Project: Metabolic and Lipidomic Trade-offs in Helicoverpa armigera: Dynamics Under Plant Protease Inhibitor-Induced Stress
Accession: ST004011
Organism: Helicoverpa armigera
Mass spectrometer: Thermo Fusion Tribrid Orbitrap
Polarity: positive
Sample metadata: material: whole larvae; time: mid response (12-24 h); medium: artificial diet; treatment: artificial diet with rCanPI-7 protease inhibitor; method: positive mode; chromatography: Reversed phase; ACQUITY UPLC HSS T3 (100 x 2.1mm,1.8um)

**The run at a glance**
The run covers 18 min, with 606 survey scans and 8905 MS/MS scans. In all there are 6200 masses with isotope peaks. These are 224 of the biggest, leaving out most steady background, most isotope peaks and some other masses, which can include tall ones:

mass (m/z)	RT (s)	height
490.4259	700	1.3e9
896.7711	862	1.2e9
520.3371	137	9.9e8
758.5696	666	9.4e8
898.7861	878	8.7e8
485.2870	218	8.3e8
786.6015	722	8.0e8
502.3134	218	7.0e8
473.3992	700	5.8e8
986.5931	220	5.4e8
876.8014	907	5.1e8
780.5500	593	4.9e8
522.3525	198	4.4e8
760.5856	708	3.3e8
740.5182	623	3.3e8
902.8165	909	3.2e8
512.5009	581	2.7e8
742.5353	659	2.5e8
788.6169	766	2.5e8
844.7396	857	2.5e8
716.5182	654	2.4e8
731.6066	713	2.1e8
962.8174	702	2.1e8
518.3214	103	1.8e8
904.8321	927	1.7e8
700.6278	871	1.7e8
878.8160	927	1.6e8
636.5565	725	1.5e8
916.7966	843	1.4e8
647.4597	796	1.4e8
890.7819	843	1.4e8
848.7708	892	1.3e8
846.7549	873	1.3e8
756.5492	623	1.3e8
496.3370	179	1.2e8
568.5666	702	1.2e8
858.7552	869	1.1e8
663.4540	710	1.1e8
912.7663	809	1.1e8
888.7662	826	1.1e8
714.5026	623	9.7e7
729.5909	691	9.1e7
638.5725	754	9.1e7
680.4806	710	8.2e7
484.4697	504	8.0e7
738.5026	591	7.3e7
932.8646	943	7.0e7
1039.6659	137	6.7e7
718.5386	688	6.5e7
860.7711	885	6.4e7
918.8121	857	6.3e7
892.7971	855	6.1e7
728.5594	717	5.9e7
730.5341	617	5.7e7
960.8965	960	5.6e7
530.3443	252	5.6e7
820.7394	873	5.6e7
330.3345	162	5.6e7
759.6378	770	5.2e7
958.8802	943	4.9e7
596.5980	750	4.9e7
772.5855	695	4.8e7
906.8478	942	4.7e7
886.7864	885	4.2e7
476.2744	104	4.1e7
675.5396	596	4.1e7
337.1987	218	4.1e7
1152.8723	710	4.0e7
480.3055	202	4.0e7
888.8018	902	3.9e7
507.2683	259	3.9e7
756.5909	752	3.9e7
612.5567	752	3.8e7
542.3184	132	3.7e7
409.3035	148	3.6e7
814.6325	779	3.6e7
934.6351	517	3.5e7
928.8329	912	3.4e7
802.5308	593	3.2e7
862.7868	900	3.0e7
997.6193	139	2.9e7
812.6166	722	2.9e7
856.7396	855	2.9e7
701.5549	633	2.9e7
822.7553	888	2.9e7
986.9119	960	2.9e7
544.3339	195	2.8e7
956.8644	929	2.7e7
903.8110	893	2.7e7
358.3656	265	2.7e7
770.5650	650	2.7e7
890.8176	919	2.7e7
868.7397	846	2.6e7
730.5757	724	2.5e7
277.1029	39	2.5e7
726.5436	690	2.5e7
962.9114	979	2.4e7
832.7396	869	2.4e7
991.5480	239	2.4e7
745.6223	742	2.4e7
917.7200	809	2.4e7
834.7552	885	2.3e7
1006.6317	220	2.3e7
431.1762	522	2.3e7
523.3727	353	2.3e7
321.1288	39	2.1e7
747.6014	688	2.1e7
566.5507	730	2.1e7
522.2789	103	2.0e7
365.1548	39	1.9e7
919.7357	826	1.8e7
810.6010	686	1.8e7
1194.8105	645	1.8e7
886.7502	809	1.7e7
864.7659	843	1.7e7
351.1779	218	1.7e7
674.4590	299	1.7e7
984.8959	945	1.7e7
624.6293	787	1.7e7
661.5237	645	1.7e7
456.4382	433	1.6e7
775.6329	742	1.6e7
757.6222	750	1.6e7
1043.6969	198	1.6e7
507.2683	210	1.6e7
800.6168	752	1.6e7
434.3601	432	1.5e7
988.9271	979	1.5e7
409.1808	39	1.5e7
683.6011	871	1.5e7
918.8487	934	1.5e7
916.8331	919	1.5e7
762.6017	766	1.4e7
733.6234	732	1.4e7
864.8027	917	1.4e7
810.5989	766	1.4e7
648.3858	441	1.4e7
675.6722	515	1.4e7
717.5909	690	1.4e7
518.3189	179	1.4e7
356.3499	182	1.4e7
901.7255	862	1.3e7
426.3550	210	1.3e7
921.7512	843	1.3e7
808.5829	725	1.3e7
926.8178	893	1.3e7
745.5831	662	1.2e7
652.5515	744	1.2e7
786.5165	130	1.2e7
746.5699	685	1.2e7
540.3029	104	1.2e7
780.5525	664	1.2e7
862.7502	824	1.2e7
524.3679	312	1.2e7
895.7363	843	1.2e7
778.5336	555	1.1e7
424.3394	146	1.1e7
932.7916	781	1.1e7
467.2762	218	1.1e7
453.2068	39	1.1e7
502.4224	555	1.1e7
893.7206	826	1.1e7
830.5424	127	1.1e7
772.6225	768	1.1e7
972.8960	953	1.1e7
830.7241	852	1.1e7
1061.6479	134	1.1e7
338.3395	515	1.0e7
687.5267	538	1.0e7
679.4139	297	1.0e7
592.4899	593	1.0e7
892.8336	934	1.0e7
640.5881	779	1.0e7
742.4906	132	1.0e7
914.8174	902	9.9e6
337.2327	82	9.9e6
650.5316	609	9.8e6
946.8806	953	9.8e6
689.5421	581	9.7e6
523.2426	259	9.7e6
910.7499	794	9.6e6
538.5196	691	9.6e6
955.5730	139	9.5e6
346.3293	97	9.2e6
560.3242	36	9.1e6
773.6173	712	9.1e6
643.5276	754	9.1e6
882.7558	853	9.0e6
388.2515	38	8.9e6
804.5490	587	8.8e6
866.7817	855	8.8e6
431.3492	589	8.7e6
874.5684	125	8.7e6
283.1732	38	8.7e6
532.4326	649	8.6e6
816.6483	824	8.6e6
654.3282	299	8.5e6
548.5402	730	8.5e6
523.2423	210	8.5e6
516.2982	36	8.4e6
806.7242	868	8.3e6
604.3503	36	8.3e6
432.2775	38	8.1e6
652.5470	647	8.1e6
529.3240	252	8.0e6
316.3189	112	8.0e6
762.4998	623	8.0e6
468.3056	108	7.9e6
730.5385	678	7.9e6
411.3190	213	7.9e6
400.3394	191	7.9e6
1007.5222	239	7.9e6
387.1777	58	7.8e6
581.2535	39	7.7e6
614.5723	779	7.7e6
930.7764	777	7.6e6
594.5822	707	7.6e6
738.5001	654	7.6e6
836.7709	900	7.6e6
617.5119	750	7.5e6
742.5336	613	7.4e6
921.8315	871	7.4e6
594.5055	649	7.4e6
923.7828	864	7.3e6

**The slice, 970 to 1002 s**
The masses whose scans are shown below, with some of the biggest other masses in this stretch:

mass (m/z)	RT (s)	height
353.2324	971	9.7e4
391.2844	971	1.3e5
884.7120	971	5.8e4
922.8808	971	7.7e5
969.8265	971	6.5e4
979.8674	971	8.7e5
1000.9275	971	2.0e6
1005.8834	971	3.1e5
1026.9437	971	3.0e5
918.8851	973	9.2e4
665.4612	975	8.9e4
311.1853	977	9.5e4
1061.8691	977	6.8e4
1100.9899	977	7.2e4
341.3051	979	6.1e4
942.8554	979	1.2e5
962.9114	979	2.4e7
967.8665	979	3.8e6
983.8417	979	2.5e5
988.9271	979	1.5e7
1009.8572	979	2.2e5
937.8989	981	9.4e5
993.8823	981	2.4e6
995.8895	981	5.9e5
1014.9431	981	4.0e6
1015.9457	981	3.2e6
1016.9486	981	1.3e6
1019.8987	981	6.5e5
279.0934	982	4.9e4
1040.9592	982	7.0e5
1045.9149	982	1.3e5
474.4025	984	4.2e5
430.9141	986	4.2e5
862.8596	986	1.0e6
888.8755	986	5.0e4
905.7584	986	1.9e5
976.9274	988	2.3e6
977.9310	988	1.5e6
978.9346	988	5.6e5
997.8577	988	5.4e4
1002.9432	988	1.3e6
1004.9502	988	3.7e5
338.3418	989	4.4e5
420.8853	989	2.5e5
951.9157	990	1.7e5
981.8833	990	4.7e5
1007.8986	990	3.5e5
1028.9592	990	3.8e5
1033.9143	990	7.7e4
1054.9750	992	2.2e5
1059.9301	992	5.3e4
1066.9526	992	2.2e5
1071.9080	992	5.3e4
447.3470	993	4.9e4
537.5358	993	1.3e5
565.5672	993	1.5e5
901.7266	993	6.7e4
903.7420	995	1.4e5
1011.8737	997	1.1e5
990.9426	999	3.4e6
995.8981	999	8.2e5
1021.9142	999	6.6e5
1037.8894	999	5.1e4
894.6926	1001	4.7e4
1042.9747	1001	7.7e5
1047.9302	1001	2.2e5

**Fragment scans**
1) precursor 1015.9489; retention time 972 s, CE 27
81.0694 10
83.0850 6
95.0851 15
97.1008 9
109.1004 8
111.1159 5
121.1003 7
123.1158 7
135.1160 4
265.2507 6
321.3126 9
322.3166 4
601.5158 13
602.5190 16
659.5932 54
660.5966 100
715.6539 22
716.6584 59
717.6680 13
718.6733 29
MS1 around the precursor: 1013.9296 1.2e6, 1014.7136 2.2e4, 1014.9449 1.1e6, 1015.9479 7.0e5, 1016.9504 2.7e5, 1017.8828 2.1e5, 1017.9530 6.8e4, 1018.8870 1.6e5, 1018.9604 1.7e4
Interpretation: Composition C65H124NO6+; not identified further. Likely class: Glycerolipids. What was isolated is the M+1 isotope of that ion.

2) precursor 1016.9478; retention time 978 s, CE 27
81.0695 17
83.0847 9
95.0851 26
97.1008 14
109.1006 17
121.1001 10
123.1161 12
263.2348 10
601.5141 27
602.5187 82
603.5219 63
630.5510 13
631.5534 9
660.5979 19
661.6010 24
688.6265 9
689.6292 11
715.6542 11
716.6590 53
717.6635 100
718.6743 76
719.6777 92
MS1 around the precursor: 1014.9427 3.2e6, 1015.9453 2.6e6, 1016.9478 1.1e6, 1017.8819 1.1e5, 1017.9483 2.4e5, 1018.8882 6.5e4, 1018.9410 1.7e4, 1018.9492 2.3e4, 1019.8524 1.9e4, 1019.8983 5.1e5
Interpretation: Tentative composition C65H124NO6+. What was isolated is the M+2 isotope of that ion.

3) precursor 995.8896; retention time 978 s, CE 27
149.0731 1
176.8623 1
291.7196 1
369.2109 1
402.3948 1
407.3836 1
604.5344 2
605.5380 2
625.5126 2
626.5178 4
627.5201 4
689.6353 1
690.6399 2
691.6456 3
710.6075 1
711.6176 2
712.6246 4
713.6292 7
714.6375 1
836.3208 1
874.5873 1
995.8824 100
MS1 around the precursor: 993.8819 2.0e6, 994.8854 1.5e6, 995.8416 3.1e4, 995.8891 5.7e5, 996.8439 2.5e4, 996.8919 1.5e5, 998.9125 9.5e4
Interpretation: Composition C63H118NaO6+; not identified further. What was isolated is the M+2 isotope of that ion.

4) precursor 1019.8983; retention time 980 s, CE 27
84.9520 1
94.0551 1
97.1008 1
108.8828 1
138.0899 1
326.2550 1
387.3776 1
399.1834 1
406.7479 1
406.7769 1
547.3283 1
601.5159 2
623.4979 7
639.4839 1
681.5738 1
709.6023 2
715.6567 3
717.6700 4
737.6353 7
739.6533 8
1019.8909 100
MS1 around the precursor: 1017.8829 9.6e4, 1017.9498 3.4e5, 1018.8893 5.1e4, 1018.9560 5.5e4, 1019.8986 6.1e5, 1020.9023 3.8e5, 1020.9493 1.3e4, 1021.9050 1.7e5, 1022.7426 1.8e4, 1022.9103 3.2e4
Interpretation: Tentative composition C65H120NaO6+.
Peak assignments: 97.1008: C7H13+; 623.4979: C39H68NaO4+; 709.6023: C45H82NaO4+; 1019.8909: C65H120NaO6+ precursor

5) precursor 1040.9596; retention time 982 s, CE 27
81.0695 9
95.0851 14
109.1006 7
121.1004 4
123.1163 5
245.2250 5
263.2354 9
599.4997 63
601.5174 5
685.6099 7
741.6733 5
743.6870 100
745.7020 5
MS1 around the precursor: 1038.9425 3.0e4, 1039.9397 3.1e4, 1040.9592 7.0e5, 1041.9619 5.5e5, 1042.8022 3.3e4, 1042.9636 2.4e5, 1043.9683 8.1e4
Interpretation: Tentative composition C67H126NO6+.
Peak assignments: 81.0695: C6H9+; 95.0851: C7H11+; 109.1006: C8H13+; 121.1004: C9H13+; 123.1163: C9H15+; 245.2250: C18H29+; 263.2354: C18H31O+; 599.4997: C39H67O4+; 601.5174: C39H69O4+; 685.6099: C45H81O4+; 741.6733: C49H89O4+; 743.6870: C49H91O4+; 745.7020: C49H93O4+

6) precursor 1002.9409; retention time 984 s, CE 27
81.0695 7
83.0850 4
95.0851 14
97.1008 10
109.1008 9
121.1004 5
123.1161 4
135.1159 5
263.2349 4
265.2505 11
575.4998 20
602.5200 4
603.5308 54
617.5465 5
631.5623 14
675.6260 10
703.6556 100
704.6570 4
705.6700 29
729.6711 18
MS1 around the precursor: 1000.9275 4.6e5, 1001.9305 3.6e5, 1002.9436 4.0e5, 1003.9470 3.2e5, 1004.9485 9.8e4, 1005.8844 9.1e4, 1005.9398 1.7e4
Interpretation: triacylglycerol; TG 61:2; C64H120O6; [M+NH4]+.
Peak assignments: 81.0695: C6H9+; 83.0850: C6H11+; 95.0851: C7H11+; 97.1008: C7H13+; 109.1008: C8H13+; 121.1004: C9H13+; 123.1161: C9H15+; 135.1159: C10H15+; 263.2349: C18H31O+; 265.2505: C18H33O+; 575.4998: C37H67O4+; 603.5308: C39H71O4+; 617.5465: C40H73O4+; 631.5623: C41H75O4+; 675.6260: C44H83O4+; 703.6556: C46H87O4+; 705.6700: C46H89O4+; 729.6711: C48H89O4+

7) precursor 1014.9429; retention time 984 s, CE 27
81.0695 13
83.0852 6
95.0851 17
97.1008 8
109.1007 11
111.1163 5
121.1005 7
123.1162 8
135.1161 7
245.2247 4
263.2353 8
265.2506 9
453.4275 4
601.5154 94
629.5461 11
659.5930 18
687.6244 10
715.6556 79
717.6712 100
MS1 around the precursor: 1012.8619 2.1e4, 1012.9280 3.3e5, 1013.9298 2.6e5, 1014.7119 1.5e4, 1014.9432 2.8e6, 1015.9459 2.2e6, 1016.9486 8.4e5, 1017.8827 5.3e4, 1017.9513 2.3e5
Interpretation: triacylglycerol; TG 62:3; C65H120O6; [M+NH4]+. Sum composition; the individual chains are not resolved.
Peak assignments: 81.0695: C6H9+; 83.0852: C6H11+; 95.0851: C7H11+; 97.1008: C7H13+; 109.1007: C8H13+; 111.1163: C8H15+; 121.1005: C9H13+; 123.1162: C9H15+; 135.1161: C10H15+; 245.2247: C18H29+; 263.2353: C18H31O+; 265.2506: C18H33O+; 453.4275: C29H57O3+; 601.5154: C39H69O4+; 629.5461: C41H73O4+; 659.5930: C43H79O4+; 687.6244: C45H83O4+; 715.6556: C47H87O4+; 717.6712: C47H89O4+

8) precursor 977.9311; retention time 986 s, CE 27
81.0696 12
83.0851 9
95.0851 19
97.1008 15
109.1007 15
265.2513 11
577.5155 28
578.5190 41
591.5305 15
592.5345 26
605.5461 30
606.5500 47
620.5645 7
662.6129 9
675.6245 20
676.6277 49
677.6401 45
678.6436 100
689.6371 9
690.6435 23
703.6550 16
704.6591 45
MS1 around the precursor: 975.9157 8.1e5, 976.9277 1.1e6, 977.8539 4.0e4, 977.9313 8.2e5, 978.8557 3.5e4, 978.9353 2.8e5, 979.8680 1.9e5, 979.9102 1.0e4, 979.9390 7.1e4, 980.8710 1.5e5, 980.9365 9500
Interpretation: Tentative composition C61H121N2O6+. This ion alone may not settle the call.
Peak assignments: 81.0696: C6H9+; 83.0851: C6H11+; 95.0851: C7H11+; 97.1008: C7H13+; 109.1007: C8H13+; 265.2513: C18H33O+; 677.6401: C44H85O4+

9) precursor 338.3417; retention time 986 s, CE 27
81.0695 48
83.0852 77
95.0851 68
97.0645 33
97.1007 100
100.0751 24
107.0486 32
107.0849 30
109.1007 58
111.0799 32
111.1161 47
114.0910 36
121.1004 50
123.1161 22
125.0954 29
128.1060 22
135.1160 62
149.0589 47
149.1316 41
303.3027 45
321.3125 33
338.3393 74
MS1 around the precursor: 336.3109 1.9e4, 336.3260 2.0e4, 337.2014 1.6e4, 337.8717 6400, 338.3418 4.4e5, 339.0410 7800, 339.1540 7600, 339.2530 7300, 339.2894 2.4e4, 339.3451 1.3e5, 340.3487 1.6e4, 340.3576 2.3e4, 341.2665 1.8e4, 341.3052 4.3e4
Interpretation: Ion C22H44NO+, likely [M+H]+ of C22H43NO; structure open. Likely class: Fatty Acyls.
Peak assignments: 81.0695: C6H9+; 83.0852: C6H11+; 95.0851: C7H11+; 97.0645: C6H9O+; 97.1007: C7H13+; 100.0751: C5H10NO+; 107.0849: C8H11+; 109.1007: C8H13+; 111.0799: C7H11O+; 111.1161: C8H15+; 114.0910: C6H12NO+; 121.1004: C9H13+; 123.1161: C9H15+; 125.0954: C8H13O+; 128.1060: C7H14NO+; 135.1160: C10H15+; 149.1316: C11H17+; 303.3027: C22H39+ loss of H2O + NH3; 321.3125: C22H41O+ loss of NH3; 338.3393: C22H44NO+ precursor

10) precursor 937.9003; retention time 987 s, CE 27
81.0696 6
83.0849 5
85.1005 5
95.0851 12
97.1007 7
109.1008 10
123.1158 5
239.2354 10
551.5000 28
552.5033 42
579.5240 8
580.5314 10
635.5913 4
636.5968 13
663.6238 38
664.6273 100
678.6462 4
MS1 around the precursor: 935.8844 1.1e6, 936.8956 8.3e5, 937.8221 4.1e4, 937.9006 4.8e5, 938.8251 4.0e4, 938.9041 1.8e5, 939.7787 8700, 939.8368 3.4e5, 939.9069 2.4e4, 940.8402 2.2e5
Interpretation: Tentative composition C58H117N2O6+. This ion alone may not settle the call.
Peak assignments: 81.0696: C6H9+; 83.0849: C6H11+; 85.1005: C6H13+; 95.0851: C7H11+; 97.1007: C7H13+; 109.1008: C8H13+; 123.1158: C9H15+; 239.2354: C16H31O+; 551.5000: C35H67O4+; 580.5314: C36H70NO4+; 635.5913: C41H79O4+; 663.6238: C43H83O4+

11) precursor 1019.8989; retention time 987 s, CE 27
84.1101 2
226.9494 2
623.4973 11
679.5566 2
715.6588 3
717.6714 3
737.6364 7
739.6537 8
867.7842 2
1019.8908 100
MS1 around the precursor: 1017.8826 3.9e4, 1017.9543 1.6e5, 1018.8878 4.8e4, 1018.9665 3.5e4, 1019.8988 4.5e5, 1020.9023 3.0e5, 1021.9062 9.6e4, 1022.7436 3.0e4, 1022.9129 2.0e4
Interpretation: Appears at about the same time as scan 7, and the two masses fit one molecule, C65H120O6, as [M+NH4]+ there and [M+Na]+ here. The ion is then C65H120NaO6+.
Peak assignments: 623.4973: C39H68NaO4+; 679.5566: C43H76NaO4+; 1019.8908: C65H120NaO6+ precursor

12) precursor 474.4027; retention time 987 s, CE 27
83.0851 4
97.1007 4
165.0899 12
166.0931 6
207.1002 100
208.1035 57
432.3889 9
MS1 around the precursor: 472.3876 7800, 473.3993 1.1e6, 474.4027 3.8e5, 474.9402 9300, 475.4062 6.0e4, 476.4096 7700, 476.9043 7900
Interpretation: Tentatively alpha-TOCHOPHERYL ACETATE, CC(=O)Oc1c(C)c(C)c2c(c1C)CCC(C)(CCCC(C)CCCC(C)CCCC(C)C)O2 or a related isomer (C31H52O3, [M+H]+). Likely class: Prenol lipids. What was isolated is the M+1 isotope of that ion.

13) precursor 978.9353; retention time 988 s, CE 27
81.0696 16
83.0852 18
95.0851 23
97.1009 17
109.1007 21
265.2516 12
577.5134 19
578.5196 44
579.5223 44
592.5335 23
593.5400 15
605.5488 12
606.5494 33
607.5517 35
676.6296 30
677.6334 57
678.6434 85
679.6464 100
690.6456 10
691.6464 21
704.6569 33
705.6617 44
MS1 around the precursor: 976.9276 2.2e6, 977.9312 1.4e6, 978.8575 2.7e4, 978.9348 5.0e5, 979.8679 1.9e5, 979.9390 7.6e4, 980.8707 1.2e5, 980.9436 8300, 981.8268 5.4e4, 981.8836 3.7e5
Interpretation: Composition C62H122NO6+; not identified further. Likely class: Glycerolipids. What was isolated is the M+2 isotope of that ion.

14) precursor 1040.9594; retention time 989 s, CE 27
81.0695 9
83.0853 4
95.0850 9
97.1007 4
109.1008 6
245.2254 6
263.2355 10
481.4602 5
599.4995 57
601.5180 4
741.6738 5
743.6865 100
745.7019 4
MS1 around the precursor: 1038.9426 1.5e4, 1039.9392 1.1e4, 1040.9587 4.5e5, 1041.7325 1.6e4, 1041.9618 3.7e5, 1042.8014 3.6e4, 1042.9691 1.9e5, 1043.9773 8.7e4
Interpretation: Tentative composition C67H126NO6+.
Peak assignments: 81.0695: C6H9+; 83.0853: C6H11+; 95.0850: C7H11+; 97.1007: C7H13+; 109.1008: C8H13+; 245.2254: C18H29+; 263.2355: C18H31O+; 481.4602: C31H61O3+; 599.4995: C39H67O4+; 601.5180: C39H69O4+; 741.6738: C49H89O4+; 743.6865: C49H91O4+; 745.7019: C49H93O4+

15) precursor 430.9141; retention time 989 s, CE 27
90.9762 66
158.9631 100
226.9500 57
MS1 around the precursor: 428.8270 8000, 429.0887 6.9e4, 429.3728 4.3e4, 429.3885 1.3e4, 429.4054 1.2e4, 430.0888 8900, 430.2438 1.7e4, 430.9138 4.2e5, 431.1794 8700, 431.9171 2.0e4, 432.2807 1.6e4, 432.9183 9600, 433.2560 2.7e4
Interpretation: Likely salt cluster ion.

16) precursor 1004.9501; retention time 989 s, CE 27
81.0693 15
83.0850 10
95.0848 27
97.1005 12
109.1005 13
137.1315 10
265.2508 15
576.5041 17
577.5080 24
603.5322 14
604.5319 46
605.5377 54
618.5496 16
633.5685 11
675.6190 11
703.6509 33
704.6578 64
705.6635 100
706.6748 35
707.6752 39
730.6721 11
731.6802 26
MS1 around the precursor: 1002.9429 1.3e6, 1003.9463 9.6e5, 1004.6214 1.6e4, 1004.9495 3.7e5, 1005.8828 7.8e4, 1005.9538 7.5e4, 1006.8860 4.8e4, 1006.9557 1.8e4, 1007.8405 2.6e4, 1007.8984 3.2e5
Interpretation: Composition C64H124NO6+; not identified further. Likely class: Glycerolipids. What was isolated is the M+2 isotope of that ion.

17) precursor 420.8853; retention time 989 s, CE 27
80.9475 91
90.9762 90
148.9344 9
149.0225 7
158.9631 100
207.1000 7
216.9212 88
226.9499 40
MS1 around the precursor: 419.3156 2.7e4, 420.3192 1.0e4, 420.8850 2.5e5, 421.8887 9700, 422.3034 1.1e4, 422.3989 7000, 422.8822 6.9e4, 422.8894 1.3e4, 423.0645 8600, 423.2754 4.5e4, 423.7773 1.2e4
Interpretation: Likely inorganic or metal-containing ion.

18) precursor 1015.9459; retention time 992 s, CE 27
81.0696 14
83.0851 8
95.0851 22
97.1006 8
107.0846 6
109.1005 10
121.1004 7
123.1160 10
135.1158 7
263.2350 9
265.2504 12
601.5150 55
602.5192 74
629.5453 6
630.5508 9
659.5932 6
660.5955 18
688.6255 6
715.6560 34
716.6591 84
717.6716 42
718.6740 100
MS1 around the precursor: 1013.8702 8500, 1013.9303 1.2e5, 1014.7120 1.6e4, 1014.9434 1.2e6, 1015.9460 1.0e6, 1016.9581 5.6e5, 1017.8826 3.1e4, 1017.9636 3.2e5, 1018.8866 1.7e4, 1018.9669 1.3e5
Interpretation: Tentative composition C65H124NO6+.

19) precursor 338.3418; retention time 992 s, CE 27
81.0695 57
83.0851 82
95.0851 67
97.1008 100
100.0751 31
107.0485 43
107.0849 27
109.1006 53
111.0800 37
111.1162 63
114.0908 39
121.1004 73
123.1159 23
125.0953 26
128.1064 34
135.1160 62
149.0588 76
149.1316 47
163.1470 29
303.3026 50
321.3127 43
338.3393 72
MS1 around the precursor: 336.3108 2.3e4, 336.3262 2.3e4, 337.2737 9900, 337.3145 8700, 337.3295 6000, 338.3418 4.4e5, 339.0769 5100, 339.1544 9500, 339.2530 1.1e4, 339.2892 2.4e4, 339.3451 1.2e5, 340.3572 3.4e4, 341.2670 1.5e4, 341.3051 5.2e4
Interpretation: Ion C22H44NO+, likely [M+H]+ of C22H43NO; structure open. Likely class: Fatty Acyls.
Peak assignments: 81.0695: C6H9+; 83.0851: C6H11+; 95.0851: C7H11+; 97.1008: C7H13+; 100.0751: C5H10NO+; 107.0849: C8H11+; 109.1006: C8H13+; 111.0800: C7H11O+; 111.1162: C8H15+; 114.0908: C6H12NO+; 121.1004: C9H13+; 123.1159: C9H15+; 125.0953: C8H13O+; 128.1064: C7H14NO+; 135.1160: C10H15+; 149.1316: C11H17+; 163.1470: C12H19+; 303.3026: C22H39+ loss of H2O + NH3; 321.3127: C22H41O+ loss of NH3; 338.3393: C22H44NO+ precursor

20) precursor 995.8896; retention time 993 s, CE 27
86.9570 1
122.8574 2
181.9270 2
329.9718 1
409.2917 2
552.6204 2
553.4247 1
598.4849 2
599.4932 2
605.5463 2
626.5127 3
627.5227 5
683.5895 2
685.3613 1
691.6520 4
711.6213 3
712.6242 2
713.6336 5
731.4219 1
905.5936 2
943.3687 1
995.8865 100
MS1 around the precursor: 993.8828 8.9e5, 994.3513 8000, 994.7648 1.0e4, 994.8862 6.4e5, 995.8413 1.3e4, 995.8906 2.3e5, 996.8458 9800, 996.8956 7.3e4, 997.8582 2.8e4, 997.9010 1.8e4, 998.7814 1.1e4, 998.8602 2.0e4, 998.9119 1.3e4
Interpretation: Composition C63H118NaO6+; not identified further. Likely class: Glycerolipids. What was isolated is the M+2 isotope of that ion.

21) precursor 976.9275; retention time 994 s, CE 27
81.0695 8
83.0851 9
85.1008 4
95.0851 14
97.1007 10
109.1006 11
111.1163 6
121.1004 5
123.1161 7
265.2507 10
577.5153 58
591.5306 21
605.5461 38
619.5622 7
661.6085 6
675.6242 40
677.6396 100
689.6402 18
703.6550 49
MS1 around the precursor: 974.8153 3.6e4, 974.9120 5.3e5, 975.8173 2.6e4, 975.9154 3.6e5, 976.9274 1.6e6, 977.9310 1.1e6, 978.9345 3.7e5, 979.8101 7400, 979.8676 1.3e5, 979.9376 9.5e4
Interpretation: triacylglycerol; TG 59:1; C62H118O6; [M+NH4]+.
Peak assignments: 81.0695: C6H9+; 83.0851: C6H11+; 85.1008: C6H13+; 95.0851: C7H11+; 97.1007: C7H13+; 109.1006: C8H13+; 111.1163: C8H15+; 121.1004: C9H13+; 123.1161: C9H15+; 265.2507: C18H33O+; 577.5153: C37H69O4+; 591.5306: C38H71O4+; 605.5461: C39H73O4+; 619.5622: C40H75O4+; 661.6085: C43H81O4+; 675.6242: C44H83O4+; 677.6396: C44H85O4+; 689.6402: C45H85O4+; 703.6550: C46H87O4+

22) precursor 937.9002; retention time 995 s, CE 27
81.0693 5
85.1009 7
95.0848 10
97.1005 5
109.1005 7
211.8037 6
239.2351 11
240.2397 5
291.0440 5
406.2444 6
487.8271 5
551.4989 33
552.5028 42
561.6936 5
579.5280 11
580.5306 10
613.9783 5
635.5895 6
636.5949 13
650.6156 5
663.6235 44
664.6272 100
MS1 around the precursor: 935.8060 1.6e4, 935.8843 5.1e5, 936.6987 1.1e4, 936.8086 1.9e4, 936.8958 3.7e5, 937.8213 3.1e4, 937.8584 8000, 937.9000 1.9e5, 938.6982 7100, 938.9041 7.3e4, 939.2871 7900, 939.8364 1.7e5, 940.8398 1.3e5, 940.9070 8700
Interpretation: Fragments with one fitting formula: 109.1005 C8H13+, 97.1005 C7H13+, 85.1009 C6H13+, 81.0693 C6H9+.

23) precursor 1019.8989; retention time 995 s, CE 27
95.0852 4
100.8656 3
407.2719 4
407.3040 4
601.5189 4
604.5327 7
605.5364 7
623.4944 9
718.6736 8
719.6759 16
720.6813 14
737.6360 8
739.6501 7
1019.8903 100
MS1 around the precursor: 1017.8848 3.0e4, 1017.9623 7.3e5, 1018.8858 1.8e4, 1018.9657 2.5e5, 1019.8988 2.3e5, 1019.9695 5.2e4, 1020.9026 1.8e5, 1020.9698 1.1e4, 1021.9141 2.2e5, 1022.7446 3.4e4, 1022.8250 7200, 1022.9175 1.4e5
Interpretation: Comes out with scan 7, and together they fit one molecule, C65H120O6, as [M+NH4]+ there and [M+Na]+ here. The ion is then C65H120NaO6+.

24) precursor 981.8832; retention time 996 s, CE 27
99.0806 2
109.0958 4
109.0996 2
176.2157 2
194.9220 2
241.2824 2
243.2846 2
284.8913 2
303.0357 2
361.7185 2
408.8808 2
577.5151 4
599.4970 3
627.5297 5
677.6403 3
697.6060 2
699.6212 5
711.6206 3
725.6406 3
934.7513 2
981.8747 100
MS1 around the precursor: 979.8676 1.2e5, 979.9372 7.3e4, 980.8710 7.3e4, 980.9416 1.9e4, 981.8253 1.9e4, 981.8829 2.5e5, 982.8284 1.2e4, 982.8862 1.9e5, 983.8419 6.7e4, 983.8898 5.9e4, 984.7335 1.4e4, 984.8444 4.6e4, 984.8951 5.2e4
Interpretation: Elutes with scan 21, and together they fit one molecule, C62H118O6, as [M+NH4]+ there and [M+Na]+ here. So this ion is probably C62H118NaO6+.
Peak assignments: 99.0806: C6H11O+; 599.4970: C37H68NaO4+; 627.5297: C39H72NaO4+; 697.6060: C44H82NaO4+; 711.6206: C45H84NaO4+; 725.6406: C46H86NaO4+; 981.8747: C62H118NaO6+ precursor

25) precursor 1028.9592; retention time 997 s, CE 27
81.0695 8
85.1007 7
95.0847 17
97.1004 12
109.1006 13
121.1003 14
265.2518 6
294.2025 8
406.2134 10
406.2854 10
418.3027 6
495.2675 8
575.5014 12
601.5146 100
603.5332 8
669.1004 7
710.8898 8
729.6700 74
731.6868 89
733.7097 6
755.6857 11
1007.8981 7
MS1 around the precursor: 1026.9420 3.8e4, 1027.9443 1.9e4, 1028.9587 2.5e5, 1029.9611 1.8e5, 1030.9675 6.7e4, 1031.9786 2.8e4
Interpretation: Tentative composition C66H126NO6+.
Peak assignments: 81.0695: C6H9+; 85.1007: C6H13+; 95.0847: C7H11+; 97.1004: C7H13+; 109.1006: C8H13+; 121.1003: C9H13+; 265.2518: C18H33O+; 575.5014: C37H67O4+; 601.5146: C39H69O4+; 603.5332: C39H71O4+; 729.6700: C48H89O4+; 731.6868: C48H91O4+; 733.7097: C48H93O4+; 755.6857: C50H91O4+

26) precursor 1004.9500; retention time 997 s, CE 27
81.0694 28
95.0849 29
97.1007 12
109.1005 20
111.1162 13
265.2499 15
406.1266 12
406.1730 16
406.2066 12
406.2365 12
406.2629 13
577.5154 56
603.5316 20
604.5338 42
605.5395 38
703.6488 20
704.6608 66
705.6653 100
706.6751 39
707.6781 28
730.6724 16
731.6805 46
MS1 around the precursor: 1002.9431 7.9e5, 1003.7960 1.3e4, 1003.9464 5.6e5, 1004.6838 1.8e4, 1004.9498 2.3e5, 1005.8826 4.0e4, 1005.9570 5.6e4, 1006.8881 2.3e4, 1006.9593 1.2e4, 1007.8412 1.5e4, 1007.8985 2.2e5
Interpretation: Composition C64H124NO6+; not identified further. Likely class: Glycerolipids. What was isolated is the M+2 isotope of that ion.

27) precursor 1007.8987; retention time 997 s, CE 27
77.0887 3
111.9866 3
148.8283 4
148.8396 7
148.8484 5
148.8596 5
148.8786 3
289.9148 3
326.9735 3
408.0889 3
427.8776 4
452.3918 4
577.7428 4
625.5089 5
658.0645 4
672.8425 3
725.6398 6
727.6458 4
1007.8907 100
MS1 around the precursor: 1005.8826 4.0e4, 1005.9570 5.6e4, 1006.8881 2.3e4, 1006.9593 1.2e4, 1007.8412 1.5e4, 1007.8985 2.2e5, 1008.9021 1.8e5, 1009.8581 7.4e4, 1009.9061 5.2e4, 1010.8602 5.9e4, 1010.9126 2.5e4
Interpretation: This mass peaks at the same time as that of scan 6, and the two masses fit one molecule, C64H120O6, as [M+NH4]+ there and [M+Na]+ here. The ion is then C64H120NaO6+.

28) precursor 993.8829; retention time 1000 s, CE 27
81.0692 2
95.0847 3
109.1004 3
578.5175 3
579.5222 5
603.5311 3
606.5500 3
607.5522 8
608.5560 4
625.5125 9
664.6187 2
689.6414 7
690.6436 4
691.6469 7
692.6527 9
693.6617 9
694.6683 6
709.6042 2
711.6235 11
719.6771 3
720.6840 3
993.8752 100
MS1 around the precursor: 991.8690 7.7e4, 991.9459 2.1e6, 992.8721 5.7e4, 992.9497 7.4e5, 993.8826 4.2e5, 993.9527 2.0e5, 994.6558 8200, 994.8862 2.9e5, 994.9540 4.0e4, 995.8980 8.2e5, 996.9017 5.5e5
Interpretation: Tentative composition C63H118NaO6+.

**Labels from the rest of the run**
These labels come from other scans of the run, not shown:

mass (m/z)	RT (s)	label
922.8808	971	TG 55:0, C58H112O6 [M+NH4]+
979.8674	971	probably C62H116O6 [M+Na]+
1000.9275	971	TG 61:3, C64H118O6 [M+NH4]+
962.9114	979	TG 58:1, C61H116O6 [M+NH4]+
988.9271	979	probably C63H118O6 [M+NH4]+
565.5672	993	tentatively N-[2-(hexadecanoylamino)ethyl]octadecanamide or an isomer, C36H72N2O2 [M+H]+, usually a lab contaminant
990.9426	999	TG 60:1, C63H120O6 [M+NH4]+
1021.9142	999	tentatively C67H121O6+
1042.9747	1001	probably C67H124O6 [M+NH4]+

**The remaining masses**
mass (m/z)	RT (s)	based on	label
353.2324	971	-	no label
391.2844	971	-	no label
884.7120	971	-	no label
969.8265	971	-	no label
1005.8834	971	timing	probably [M+Na]+ of the molecule that gives 1000.9275 (TG 61:3)
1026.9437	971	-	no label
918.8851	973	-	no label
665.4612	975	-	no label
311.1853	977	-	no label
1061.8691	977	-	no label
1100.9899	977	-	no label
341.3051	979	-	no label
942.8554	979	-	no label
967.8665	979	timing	probably [M+Na]+ of the molecule that gives 962.9114 (TG 58:1)
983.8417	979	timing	probably [M+K]+ of the molecule that gives 962.9114 (TG 58:1)
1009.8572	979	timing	probably [M+K]+ of the molecule that gives 988.9271 (C63H118O6)
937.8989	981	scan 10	tentatively C58H117N2O6+
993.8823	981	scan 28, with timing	probably [M+Na]+ of the molecule that gives 988.9271 (C63H118O6)
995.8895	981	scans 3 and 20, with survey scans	probably an isotope peak of 993.8823
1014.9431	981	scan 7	TG 62:3, C65H120O6 [M+NH4]+
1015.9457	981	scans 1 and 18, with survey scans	probably an isotope peak of 1014.9431
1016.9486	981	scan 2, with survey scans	probably an isotope peak of 1014.9431
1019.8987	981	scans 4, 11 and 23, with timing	probably [M+Na]+ of the molecule that gives 1014.9431 (TG 62:3)
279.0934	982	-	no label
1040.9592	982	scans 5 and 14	tentatively C67H126NO6+
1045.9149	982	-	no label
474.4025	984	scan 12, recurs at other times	perhaps an isotope peak of C31H53O3+ (perhaps background, or a peak's tail)
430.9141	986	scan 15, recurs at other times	probably a salt cluster ion (perhaps background, or a peak's tail)
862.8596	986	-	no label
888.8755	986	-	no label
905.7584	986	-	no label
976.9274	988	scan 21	TG 59:1, C62H118O6 [M+NH4]+
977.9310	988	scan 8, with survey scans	probably an isotope peak of 976.9274, and not the ion that its scan alone suggests
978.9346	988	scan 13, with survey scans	probably an isotope peak of 976.9274
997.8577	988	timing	probably [M+K]+ of the molecule that gives 976.9274 (TG 59:1)
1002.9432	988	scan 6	TG 61:2, C64H120O6 [M+NH4]+
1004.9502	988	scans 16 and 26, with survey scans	probably an isotope peak of 1002.9432
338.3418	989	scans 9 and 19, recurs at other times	probably C22H43NO [M+H]+ (perhaps background, or a peak's tail)
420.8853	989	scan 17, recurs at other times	probably an inorganic or metal-containing ion (perhaps background, or a peak's tail)
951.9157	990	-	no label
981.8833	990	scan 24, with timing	probably [M+Na]+ of the molecule that gives 976.9274 (TG 59:1)
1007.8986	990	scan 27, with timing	probably [M+Na]+ of the molecule that gives 1002.9432 (TG 61:2)
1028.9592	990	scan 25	tentatively C66H126NO6+
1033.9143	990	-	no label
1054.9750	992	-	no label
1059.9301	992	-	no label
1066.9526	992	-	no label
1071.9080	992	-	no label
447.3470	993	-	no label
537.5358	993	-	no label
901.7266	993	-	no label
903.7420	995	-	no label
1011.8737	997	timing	probably [M+K]+ of the molecule that gives 990.9426 (TG 60:1)
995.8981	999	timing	probably [M+Na]+ of the molecule that gives 990.9426 (TG 60:1)
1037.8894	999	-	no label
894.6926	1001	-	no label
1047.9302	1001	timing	probably [M+Na]+ of the molecule that gives 1042.9747 (C67H124O6)

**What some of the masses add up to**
- At 971 s, 2 masses probably come from one molecule, TG 61:3 (C64H118O6): 1000.9275 [M+NH4]+ and 1005.8834 [M+Na]+.
- At 979 s, 3 masses probably come from one molecule, TG 58:1 (C61H116O6): 962.9114 [M+NH4]+, 967.8665 [M+Na]+ and 983.8417 [M+K]+.
- At 979 s, 3 masses probably come from one molecule, C63H118O6: 988.9271 [M+NH4]+, 993.8823 [M+Na]+ and 1009.8572 [M+K]+.
- At 981 s, 2 masses probably come from one molecule, TG 62:3 (C65H120O6): 1014.9431 [M+NH4]+ and 1019.8987 [M+Na]+.
- At 988 s, 3 masses probably come from one molecule, TG 59:1 (C62H118O6): 976.9274 [M+NH4]+, 981.8833 [M+Na]+ and 997.8577 [M+K]+.
- At 988 s, 2 masses probably come from one molecule, TG 61:2 (C64H120O6): 1002.9432 [M+NH4]+ and 1007.8986 [M+Na]+.
- At 999 s, 3 masses probably come from one molecule, TG 60:1 (C63H120O6): 990.9426 [M+NH4]+, 995.8981 [M+Na]+ and 1011.8737 [M+K]+.
- At 1001 s, 2 masses probably come from one molecule, C67H124O6: 1042.9747 [M+NH4]+ and 1047.9302 [M+Na]+.